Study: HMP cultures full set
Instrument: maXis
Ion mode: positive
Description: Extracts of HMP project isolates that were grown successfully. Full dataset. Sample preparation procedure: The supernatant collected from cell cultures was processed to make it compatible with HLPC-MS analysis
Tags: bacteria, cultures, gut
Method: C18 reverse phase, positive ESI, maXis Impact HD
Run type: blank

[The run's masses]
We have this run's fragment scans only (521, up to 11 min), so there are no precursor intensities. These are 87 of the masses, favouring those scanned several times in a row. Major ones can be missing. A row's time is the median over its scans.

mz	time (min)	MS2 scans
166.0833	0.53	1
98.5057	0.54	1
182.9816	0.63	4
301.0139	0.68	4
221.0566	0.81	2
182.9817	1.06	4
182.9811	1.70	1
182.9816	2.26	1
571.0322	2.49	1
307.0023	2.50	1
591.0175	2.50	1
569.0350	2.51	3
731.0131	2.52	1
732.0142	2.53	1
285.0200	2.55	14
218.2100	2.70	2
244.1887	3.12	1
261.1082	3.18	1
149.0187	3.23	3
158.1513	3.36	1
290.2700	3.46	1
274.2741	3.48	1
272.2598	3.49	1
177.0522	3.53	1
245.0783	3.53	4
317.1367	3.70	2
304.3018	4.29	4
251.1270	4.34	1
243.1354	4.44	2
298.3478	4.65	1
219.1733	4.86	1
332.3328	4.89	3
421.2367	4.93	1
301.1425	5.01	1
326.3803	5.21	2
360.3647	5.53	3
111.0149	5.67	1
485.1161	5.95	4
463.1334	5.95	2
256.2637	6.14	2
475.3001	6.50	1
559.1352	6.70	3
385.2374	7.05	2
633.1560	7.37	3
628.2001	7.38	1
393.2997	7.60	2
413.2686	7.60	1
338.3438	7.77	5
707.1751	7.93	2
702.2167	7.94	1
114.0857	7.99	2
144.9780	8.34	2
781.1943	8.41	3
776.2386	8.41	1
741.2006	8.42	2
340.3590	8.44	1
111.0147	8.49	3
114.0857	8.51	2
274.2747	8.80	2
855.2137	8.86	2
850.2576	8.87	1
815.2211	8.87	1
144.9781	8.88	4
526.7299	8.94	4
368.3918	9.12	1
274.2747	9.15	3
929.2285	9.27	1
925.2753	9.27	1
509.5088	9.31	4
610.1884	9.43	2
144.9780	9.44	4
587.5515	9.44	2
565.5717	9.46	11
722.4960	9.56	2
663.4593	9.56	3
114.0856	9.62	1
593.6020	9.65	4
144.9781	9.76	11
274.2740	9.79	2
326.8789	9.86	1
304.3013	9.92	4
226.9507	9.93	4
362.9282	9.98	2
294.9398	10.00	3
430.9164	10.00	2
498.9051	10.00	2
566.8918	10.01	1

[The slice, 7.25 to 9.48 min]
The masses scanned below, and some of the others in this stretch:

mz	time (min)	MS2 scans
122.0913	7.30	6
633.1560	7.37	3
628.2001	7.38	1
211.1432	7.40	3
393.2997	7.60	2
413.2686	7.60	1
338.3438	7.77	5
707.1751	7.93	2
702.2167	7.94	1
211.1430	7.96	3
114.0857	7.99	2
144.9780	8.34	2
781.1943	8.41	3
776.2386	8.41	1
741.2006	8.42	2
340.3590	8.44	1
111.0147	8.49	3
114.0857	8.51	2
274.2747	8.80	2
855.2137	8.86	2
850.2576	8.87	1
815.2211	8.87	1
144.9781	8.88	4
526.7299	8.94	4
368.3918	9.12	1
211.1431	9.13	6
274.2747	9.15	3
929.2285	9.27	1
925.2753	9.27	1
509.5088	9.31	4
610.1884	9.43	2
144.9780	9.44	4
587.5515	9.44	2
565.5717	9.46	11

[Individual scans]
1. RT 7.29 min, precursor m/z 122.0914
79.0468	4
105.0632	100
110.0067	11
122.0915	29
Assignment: Best ion formula, uncertain: C3H12N3O2+. A better scan would help confirm this.

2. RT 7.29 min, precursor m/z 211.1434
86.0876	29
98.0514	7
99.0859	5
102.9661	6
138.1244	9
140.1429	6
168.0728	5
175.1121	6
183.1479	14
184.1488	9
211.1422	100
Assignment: Best ion formula, uncertain: C11H19N2O2+.

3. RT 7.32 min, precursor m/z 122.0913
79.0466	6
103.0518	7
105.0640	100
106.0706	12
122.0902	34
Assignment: Ion formula C3H12N3O2+; adduct and structure open. A better scan would help confirm this.

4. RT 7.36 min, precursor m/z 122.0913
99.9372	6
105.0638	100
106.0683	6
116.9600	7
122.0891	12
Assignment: Best ion formula, uncertain: C3H12N3O2+. A better scan would help confirm this.

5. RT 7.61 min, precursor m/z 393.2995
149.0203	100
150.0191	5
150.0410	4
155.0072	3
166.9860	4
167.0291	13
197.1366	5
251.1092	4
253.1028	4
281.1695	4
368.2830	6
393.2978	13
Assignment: Tentatively Di(2-ethylhexyl) adipate, CCCCC(CC)COC(=O)CCCCC(=O)OCC(CC)CCCC or a related isomer (C22H42O4, [M+Na]+). A better scan would help confirm this.
Candidates for C22H42O4 [M+Na]+, with the chance of each:
  Di(2-ethylhexyl) adipate, CCCCC(CC)COC(=O)CCCCC(=O)OCC(CC)CCCC (27%)
  not listed (73%)

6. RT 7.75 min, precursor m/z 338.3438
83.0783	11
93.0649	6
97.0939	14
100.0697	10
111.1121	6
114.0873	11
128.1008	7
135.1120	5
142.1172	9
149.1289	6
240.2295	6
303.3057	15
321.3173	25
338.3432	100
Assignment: Best ion formula, uncertain: C22H44NO+.

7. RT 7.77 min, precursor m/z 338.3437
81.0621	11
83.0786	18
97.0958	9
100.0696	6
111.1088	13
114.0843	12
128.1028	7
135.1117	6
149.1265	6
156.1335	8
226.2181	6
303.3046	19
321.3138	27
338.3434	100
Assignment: Tentatively the lipid FA 22:1 amide (C22H43NO, [M+H]+).

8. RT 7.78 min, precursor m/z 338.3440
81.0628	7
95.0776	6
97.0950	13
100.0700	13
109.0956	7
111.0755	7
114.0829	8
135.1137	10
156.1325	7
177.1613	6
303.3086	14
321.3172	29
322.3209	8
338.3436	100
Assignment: Best ion formula, uncertain: C22H44NO+.

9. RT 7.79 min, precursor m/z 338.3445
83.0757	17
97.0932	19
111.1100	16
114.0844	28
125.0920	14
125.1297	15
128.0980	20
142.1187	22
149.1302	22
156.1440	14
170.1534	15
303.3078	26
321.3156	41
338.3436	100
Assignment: Ion formula C22H44NO+; adduct and structure open. A better scan would help confirm this. Some main peaks are unassigned, so the spectrum may be mixed.

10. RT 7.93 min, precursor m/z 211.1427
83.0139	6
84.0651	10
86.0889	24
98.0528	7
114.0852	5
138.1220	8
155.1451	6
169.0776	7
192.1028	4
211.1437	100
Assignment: Best ion formula, uncertain: C11H19N2O2+. A better scan would help confirm this.

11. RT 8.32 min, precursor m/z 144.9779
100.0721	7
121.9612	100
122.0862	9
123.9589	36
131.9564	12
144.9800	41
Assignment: Reads as inorganic or metal-containing ion.

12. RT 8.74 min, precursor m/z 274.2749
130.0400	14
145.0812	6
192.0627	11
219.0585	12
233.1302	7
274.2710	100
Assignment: Best ion formula, uncertain: C16H36NO2+. A better scan would help confirm this.

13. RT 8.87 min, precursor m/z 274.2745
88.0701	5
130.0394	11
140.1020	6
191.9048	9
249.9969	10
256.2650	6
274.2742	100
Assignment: Best ion formula, uncertain: C16H36NO2+. A better scan would help confirm this.

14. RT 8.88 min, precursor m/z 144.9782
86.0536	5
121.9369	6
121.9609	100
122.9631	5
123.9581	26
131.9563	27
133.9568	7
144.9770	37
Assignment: Reads as inorganic or metal-containing ion. A better scan would help confirm this.

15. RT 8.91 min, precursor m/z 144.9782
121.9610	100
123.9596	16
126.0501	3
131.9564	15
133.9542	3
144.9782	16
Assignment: Reads as inorganic or metal-containing ion.

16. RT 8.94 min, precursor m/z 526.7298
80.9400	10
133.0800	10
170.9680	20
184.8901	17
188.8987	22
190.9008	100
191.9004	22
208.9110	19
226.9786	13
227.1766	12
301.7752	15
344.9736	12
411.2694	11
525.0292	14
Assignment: Reads as inorganic or metal-containing ion. A better scan would help confirm this.

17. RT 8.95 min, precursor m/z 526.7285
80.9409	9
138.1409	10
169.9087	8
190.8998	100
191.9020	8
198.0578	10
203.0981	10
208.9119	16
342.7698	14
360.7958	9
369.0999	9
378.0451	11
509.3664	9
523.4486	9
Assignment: Reads as inorganic or metal-containing ion. A better scan would help confirm this.

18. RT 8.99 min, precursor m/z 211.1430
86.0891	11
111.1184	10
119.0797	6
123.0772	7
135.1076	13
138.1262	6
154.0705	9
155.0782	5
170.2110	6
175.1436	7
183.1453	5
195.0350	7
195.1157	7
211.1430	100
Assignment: Ion formula C11H19N2O2+; adduct and structure open. A better scan would help confirm this.

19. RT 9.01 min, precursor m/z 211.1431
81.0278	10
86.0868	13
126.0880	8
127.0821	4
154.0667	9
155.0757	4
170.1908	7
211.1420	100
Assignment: Best ion formula, uncertain: C11H19N2O2+. A better scan would help confirm this.

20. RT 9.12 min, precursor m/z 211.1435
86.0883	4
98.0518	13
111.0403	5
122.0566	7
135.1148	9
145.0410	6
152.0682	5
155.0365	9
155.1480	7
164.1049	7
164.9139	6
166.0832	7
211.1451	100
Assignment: Ion formula C11H19N2O2+; adduct and structure open. A better scan would help confirm this.

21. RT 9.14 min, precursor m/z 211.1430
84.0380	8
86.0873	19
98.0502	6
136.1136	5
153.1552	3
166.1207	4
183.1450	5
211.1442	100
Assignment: Best ion formula, uncertain: C11H19N2O2+. A better scan would help confirm this.

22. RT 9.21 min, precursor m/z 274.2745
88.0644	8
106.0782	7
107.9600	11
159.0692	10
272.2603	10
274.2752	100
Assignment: Best ion formula, uncertain: C16H36NO2+. A better scan would help confirm this.

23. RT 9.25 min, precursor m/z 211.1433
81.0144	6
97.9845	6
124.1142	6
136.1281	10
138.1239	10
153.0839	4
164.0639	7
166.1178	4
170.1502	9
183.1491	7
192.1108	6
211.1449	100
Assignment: Best ion formula, uncertain: C11H19N2O2+.

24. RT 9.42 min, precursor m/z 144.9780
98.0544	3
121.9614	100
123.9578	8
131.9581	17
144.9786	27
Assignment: Reads as inorganic or metal-containing ion. A better scan would help confirm this.

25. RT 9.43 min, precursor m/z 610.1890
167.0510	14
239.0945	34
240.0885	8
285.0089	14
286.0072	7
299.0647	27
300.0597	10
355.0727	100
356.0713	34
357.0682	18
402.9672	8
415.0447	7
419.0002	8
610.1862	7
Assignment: Reads as siloxane background ion.

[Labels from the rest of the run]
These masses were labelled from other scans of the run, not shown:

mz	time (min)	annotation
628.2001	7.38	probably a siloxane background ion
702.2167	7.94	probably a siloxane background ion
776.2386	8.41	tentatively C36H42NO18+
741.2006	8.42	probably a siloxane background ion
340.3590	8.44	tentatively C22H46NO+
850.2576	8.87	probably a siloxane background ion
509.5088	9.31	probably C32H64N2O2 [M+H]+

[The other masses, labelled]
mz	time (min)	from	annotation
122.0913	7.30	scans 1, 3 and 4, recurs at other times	tentatively C3H12N3O2+ (perhaps background, or a peak's tail)
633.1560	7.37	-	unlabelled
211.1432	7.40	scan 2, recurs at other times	tentatively C11H19N2O2+ (perhaps background, or a peak's tail)
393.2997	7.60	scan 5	tentatively Di(2-ethylhexyl) adipate or an isomer, C22H42O4 [M+Na]+, usually a lab contaminant
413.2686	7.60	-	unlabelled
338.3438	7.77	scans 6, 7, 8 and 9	tentatively FA 22:1 amide, C22H43NO [M+H]+, usually a lab contaminant
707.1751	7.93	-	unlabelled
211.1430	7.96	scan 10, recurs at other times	tentatively C11H19N2O2+ (perhaps background, or a peak's tail)
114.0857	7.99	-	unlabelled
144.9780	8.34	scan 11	probably an inorganic or metal-containing ion
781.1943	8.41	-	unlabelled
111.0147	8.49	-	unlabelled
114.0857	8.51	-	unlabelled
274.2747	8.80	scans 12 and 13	tentatively C16H36NO2+
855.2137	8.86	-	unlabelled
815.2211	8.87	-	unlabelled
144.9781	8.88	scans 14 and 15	probably an inorganic or metal-containing ion
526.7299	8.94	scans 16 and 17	probably an inorganic or metal-containing ion
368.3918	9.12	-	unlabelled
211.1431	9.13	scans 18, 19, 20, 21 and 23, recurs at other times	probably C11H19N2O2+ (perhaps background, or a peak's tail)
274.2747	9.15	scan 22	tentatively C16H36NO2+
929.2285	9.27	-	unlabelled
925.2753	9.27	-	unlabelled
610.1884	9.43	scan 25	probably a siloxane background ion
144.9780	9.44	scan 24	probably an inorganic or metal-containing ion
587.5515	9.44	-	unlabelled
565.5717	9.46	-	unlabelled